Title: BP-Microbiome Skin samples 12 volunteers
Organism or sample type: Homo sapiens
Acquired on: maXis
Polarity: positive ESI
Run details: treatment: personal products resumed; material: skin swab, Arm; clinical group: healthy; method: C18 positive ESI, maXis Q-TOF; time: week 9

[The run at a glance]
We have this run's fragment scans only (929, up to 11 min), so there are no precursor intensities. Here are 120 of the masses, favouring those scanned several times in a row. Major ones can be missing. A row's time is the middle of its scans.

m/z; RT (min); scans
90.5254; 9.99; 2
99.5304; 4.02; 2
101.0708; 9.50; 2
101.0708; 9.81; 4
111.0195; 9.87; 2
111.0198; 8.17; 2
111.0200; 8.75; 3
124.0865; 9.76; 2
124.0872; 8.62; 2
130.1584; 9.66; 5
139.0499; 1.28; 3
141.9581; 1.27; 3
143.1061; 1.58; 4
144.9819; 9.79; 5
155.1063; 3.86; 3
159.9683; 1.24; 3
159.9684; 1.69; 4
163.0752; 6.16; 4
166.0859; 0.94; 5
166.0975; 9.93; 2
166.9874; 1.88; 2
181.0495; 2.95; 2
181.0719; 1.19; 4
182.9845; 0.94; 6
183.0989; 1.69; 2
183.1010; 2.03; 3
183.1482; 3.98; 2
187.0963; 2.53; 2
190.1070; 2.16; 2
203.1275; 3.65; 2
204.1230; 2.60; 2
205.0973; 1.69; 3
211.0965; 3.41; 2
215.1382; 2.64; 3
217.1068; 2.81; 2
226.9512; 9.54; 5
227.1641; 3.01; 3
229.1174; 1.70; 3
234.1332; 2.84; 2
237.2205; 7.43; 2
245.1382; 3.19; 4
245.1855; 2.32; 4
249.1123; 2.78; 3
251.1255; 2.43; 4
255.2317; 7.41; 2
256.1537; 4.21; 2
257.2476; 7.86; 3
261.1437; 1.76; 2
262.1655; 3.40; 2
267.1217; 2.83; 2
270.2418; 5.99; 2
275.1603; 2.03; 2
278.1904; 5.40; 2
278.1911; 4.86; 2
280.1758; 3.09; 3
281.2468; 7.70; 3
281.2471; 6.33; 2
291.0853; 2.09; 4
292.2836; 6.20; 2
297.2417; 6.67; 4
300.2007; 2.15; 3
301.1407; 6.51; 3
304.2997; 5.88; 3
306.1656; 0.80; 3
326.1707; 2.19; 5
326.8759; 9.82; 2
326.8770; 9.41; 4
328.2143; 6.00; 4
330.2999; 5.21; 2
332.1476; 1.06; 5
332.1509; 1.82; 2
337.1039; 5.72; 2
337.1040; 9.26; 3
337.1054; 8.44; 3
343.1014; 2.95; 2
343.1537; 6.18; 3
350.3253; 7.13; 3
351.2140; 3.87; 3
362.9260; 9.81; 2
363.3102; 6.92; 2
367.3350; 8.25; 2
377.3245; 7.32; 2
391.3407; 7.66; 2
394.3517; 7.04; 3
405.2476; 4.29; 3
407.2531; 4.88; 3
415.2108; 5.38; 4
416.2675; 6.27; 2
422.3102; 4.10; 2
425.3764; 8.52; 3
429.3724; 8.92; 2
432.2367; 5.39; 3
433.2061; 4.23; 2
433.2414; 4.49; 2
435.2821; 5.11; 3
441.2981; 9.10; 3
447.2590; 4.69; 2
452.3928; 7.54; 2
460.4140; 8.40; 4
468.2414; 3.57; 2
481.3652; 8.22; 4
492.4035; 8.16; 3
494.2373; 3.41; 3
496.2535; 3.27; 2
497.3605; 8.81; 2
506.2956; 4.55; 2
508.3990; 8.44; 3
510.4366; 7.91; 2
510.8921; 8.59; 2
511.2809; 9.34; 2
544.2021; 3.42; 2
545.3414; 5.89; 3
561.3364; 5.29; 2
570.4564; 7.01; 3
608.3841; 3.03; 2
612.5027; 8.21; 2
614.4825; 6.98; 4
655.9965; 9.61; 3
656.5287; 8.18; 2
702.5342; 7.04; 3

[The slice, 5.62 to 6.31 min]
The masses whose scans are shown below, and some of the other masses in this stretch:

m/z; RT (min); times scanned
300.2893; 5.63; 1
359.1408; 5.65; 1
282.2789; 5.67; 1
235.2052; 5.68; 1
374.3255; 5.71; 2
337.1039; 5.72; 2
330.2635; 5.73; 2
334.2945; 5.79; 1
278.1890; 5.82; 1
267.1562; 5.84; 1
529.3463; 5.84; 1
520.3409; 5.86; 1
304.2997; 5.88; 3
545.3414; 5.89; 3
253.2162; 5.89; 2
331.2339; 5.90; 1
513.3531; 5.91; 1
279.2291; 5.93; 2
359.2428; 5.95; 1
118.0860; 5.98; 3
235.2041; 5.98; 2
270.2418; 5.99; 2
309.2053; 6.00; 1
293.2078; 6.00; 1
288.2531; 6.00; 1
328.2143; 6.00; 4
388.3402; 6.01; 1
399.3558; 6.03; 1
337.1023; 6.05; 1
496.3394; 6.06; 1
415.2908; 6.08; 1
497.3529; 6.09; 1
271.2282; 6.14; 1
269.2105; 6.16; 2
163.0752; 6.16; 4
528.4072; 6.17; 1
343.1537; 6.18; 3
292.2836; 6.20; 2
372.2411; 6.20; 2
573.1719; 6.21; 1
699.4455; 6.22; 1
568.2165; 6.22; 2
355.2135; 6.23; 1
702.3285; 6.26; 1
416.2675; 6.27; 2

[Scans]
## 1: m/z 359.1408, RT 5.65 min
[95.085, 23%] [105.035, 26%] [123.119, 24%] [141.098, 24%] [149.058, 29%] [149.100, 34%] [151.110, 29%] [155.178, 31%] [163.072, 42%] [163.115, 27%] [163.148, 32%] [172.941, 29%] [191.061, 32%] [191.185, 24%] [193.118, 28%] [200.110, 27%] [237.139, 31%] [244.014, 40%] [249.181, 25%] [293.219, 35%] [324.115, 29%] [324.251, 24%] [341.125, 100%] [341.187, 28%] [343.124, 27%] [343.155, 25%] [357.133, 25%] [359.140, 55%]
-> Low-mass fragments fit 163.148 C12H19+, 155.178 C11H23+, 95.085 C7H11+. Formula: undetermined. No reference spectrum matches.

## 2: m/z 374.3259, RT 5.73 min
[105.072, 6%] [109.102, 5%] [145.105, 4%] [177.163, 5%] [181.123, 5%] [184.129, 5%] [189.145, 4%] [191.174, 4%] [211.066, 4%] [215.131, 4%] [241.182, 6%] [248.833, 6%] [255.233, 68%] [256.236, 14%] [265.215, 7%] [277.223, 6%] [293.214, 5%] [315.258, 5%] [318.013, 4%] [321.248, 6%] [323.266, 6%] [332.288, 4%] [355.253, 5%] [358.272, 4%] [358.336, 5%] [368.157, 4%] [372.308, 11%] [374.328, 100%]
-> Best ion formula, uncertain: C21H44NO4+. Estimated probability 0.57.
Annotated peaks:
  109.102 C8H13+
  177.163 C13H21+
  181.123 C11H17O2+
  255.233 C16H31O2+
  374.328 C21H44NO4+ (precursor)

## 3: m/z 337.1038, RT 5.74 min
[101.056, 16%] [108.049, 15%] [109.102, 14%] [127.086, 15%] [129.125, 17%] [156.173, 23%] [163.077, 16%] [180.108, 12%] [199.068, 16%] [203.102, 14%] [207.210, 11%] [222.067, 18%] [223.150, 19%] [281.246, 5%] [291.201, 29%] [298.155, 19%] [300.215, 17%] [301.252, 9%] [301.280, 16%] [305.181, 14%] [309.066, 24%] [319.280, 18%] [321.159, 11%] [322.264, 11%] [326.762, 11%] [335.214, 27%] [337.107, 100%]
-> Best ion formula, uncertain: C18H18NaO5+. This ion alone may not settle the call. Much of the strong signal is not assigned to this ion.

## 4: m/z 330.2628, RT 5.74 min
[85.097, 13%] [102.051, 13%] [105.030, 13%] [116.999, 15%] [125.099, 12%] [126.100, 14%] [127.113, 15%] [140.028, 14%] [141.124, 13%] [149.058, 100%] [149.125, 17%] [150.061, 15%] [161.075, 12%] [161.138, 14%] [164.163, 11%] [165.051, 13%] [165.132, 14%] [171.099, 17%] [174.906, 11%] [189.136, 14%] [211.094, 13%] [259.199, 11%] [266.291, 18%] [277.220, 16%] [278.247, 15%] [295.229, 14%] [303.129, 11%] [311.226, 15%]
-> Best ion formula, uncertain: C18H36NO4+. Much of the strong signal is not assigned to this ion.

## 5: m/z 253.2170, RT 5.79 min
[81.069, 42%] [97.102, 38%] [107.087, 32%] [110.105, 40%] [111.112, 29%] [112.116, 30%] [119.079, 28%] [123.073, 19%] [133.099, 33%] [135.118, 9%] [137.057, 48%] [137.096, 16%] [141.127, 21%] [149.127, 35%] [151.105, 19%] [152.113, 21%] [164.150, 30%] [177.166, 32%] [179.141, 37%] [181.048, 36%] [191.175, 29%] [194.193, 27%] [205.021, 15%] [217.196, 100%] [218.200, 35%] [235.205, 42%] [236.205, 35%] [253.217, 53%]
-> Ion C16H29O2+, likely [M+H]+ of C16H28O2; structure open. Much of the strong signal is not assigned to this ion.

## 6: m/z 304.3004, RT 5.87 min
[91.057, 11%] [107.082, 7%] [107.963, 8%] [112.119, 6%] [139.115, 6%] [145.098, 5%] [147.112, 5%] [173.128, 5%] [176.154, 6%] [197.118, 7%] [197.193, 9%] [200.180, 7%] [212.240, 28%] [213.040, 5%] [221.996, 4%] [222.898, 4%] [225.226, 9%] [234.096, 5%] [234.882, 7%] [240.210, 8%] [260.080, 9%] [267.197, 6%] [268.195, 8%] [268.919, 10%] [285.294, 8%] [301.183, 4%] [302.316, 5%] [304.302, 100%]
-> Best ion formula, uncertain: C21H38N+.

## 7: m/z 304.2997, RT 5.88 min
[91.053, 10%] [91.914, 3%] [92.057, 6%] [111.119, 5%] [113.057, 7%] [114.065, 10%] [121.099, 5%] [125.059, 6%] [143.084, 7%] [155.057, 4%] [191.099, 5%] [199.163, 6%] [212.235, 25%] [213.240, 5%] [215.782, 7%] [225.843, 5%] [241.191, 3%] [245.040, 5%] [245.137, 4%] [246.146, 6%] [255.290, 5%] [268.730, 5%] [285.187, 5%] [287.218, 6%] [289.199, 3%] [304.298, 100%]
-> Composition C21H38N+; not identified further.

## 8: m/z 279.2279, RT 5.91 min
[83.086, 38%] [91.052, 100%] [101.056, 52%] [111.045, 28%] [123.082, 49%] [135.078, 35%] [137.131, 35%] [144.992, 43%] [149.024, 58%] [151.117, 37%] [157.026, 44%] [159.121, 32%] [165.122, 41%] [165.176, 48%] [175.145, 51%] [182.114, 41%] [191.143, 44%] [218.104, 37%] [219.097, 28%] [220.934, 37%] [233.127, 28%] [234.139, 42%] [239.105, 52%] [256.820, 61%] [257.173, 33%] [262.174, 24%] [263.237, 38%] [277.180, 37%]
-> Low-mass fragments fit 165.122 C6H17N2O3+, 83.086 C6H11+. Formula: undetermined. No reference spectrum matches.

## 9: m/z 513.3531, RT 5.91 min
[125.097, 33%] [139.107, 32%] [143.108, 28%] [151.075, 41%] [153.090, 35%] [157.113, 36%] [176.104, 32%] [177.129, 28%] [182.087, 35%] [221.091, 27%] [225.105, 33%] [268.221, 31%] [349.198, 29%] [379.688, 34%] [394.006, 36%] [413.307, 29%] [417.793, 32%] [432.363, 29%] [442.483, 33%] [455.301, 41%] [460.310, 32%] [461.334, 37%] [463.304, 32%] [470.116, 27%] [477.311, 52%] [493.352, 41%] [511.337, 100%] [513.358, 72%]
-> Low-mass fragments fit 143.108 C8H15O2+, 125.097 C8H13O+. Formula: undetermined. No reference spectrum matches.

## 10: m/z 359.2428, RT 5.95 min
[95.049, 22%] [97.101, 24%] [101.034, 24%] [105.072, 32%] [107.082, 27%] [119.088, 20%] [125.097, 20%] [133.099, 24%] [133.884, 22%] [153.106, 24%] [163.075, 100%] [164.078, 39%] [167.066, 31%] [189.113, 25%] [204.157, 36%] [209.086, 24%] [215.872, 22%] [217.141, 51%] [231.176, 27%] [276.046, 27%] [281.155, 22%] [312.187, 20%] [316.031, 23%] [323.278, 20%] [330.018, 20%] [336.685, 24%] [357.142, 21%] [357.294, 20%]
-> Low-mass fragments fit 125.097 C8H13O+, 101.034 C3H5N2O2+, 97.101 C7H13+. Formula: undetermined. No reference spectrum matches.

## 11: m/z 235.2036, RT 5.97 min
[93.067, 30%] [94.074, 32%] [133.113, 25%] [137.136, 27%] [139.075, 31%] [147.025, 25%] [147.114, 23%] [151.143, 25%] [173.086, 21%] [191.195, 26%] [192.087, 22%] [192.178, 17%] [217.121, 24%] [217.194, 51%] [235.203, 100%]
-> Best ion formula, uncertain: C16H27O+. A better scan would help confirm this. Much of the strong signal is not assigned to this ion.

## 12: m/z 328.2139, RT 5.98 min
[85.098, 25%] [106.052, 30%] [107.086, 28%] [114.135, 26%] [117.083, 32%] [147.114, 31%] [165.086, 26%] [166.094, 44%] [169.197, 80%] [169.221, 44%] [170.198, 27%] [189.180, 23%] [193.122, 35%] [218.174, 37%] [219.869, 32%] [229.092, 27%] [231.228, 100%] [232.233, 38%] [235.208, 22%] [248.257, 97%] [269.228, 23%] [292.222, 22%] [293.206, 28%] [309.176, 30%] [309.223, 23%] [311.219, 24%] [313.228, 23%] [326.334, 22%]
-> Neutral losses: SO3 to 248.257. Low-mass fragments fit 107.086 C8H11+. Formula: undetermined. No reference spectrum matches.

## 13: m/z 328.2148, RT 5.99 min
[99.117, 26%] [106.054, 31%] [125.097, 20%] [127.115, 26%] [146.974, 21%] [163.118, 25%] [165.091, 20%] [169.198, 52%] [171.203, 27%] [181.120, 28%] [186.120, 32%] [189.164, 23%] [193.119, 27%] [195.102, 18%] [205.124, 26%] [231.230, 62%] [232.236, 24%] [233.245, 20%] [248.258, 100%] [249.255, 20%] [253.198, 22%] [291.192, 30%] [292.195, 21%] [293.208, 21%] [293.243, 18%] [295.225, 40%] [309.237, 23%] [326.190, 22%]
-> Neutral losses: 2 H2O to 292.195, SO3 to 248.258. Low-mass fragments fit 125.097 C8H13O+, 99.117 C7H15+. Formula: undetermined. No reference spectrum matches.

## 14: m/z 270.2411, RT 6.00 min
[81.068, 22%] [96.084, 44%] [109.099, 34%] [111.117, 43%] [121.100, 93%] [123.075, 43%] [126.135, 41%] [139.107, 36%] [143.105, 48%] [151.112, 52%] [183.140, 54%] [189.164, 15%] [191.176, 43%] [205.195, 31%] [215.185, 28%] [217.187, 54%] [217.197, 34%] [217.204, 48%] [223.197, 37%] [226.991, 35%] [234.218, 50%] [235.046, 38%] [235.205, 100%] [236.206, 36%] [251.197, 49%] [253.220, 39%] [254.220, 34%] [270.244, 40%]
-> Best ion formula, uncertain: C16H32NO2+. Much of the strong signal is not assigned to this ion.

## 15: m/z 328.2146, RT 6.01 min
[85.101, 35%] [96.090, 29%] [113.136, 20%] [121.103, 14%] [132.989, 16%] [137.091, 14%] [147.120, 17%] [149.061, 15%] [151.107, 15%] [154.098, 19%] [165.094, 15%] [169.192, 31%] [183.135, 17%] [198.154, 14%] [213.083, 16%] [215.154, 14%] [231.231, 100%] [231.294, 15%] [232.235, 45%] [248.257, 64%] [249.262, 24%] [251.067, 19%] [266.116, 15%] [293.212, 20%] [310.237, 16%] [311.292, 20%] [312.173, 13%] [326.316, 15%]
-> Neutral losses: SO3 to 248.257. Low-mass fragments fit 85.101 C6H13+. Formula: undetermined. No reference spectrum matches.

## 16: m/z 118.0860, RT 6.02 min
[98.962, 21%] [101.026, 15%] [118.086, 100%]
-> Composition C5H12NO2+; not identified further. A better scan would help confirm this.

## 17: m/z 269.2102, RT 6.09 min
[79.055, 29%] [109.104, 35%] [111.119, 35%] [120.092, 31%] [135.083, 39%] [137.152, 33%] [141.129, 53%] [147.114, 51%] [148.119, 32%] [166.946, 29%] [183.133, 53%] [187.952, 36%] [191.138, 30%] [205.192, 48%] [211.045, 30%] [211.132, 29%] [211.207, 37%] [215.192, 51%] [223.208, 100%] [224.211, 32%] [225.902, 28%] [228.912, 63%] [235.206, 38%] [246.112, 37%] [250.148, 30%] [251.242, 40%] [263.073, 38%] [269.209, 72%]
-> Best ion formula, uncertain: C16H29O3+. A better scan would help confirm this. Much of the strong signal is not assigned to this ion.

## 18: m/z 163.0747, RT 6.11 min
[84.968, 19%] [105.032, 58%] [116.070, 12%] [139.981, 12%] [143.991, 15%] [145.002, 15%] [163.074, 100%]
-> Composition C10H11O2+; not identified further. A better scan would help confirm this.

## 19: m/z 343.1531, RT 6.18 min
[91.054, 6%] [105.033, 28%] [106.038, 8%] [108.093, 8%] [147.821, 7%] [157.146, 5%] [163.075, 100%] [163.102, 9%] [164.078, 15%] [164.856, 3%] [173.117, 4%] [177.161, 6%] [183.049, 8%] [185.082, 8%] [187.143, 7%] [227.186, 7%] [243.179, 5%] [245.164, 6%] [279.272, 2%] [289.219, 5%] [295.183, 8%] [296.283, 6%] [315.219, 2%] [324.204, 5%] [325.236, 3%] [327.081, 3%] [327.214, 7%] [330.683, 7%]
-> [M+H]+ of C20H22O5; probably Di(propylene glycol) dibenzoate, CC(COCC(C)OC(=O)c1ccccc1)OC(=O)c1ccccc1 or a near isomer. Estimated probability 0.74.
Candidates for C20H22O5 [M+H]+, with the chance of each:
  Di(propylene glycol) dibenzoate, CC(COCC(C)OC(=O)c1ccccc1)OC(=O)c1ccccc1 (0.43)
  2-(2-benzoyloxypropoxy)propyl benzoate, CC(COC(=O)c1ccccc1)OCC(C)OC(=O)c1ccccc1 (0.07)
  3-(3-benzoyloxypropoxy)propyl benzoate, O=C(OCCCOCCCOC(=O)c1ccccc1)c1ccccc1 (0.06)
  not listed (0.44)
Annotated peaks:
  91.054 C7H7+
  105.033 C7H5O+
  163.075 C10H11O2+
  185.082 C9H13O4+

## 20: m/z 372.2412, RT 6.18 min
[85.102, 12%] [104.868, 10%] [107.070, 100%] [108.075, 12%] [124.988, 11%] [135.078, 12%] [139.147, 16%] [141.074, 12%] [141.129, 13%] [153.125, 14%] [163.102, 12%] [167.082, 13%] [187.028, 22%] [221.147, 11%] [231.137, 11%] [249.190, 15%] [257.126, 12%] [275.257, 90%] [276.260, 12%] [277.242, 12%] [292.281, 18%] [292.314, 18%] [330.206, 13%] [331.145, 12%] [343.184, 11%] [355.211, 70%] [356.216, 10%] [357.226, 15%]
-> Tentatively 2-(2-dodecoxyethoxy)ethyl hydrogen sulfate, CCCCCCCCCCCCOCCOCCOS(=O)(=O)O or a related isomer (C16H34O6S, [M+NH4]+). A better scan would help confirm this. Estimated probability 0.58.
Annotated peaks:
  85.102 C6H13+
  107.070 C4H11O3+
  139.147 C10H19+
  141.074 C8H13S+
  141.129 C9H17O+
  187.028 C4H11O6S+
  249.190 C13H29O2S+
  275.257 C16H35O3+ loss of H3NO3S
  355.211 C16H35O6S+ loss of NH3

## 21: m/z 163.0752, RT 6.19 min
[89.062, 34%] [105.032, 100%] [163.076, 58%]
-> Ion C10H11O2+, likely [M+H]+ of C10H10O2; structure open. A better scan would help confirm this. Estimated probability 0.91.
Candidates for C10H10O2 [M+H]+, with the chance of each:
  Benzoylacetone, CC(=O)CC(=O)c1ccccc1 (0.35)
  Allyl benzoate, C=CCOC(=O)c1ccccc1 (0.17)
  cyclopropyl benzoate, O=C(OC1CC1)c1ccccc1 (0.06)
  not listed (0.42)
Annotated peaks:
  105.032 C7H5O+ loss of C3H6O
  163.076 C10H11O2+ (precursor)

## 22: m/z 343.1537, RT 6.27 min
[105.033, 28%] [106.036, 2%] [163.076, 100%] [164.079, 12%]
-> Tentatively Di(propylene glycol) dibenzoate, CC(COCC(C)OC(=O)c1ccccc1)OC(=O)c1ccccc1 (C20H22O5, [M+H]+). Estimated probability 0.61.
Candidates for C20H22O5 [M+H]+, with the chance of each:
  Di(propylene glycol) dibenzoate, CC(COCC(C)OC(=O)c1ccccc1)OC(=O)c1ccccc1 (0.61)
  2-(2-benzoyloxypropoxy)propyl benzoate, CC(COC(=O)c1ccccc1)OCC(C)OC(=O)c1ccccc1 (0.11)
  3-(3-benzoyloxypropoxy)propyl benzoate, O=C(OCCCOCCCOC(=O)c1ccccc1)c1ccccc1 (0.10)
  2-(1-benzoyloxypropan-2-yloxy)propyl benzoate, CC(COC(=O)c1ccccc1)OC(C)COC(=O)c1ccccc1 (0.09)
  not listed (0.09)
Annotated peaks:
  105.033 C7H5O+
  163.076 C10H11O2+

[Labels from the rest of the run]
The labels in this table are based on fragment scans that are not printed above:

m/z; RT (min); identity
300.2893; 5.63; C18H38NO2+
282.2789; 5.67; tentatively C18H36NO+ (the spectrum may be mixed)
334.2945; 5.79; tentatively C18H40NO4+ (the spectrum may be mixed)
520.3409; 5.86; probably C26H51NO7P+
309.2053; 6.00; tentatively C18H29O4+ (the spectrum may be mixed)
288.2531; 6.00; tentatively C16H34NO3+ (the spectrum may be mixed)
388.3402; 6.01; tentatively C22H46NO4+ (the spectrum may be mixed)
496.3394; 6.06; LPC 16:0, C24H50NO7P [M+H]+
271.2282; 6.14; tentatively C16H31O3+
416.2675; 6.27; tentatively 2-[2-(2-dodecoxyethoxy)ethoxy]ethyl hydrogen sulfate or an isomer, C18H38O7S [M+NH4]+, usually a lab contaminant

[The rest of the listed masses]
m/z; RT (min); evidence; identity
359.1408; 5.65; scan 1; unassigned
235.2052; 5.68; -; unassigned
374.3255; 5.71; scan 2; tentatively C21H44NO4+
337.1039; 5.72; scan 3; tentatively C18H18NaO5+ (the spectrum may be mixed)
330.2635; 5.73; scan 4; tentatively C18H36NO4+ (the spectrum may be mixed)
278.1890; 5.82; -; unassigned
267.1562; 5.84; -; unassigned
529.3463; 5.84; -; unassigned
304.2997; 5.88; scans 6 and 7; tentatively C21H38N+
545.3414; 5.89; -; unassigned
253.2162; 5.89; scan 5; probably C16H28O2 [M+H]+ (the spectrum may be mixed)
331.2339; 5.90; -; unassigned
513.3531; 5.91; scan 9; unassigned
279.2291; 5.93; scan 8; unassigned
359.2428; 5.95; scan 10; unassigned
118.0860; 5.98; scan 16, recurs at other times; probably C5H12NO2+ (perhaps background, or a peak's tail)
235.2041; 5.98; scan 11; tentatively C16H27O+ (the spectrum may be mixed)
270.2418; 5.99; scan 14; tentatively C16H32NO2+ (the spectrum may be mixed)
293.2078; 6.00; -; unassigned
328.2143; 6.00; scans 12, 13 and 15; unassigned
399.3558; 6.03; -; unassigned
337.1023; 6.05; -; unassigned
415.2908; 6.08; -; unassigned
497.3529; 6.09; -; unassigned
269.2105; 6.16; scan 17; tentatively C16H29O3+ (the spectrum may be mixed)
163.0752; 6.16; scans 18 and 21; probably C10H10O2 [M+H]+
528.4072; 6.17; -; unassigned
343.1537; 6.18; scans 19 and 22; likely Di(propylene glycol) dibenzoate or an isomer, C20H22O5 [M+H]+, usually a lab contaminant
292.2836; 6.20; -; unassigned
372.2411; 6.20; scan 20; tentatively 2-(2-dodecoxyethoxy)ethyl hydrogen sulfate or an isomer, C16H34O6S [M+NH4]+, usually a lab contaminant
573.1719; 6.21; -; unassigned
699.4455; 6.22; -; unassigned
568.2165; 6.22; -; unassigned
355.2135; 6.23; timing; probably [M+H]+ of the molecule that gives 372.2411 (tentatively 2-(2-dodecoxyethoxy)ethyl hydrogen sulfate or an isomer), usually a lab contaminant
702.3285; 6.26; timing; probably [2M+NH4]+ of the molecule that gives 343.1537 (likely Di(propylene glycol) dibenzoate or an isomer), usually a lab contaminant

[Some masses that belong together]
- At 6.18 min, 2 masses probably come from one molecule, likely Di(propylene glycol) dibenzoate or an isomer (C20H22O5), usually a lab contaminant: 343.1537 [M+H]+ and 702.3285 [2M+NH4]+.
- At 6.20 min, 2 masses probably come from one molecule, tentatively 2-(2-dodecoxyethoxy)ethyl hydrogen sulfate or an isomer (C16H34O6S), usually a lab contaminant: 372.2411 [M+NH4]+ and 355.2135 [M+H]+.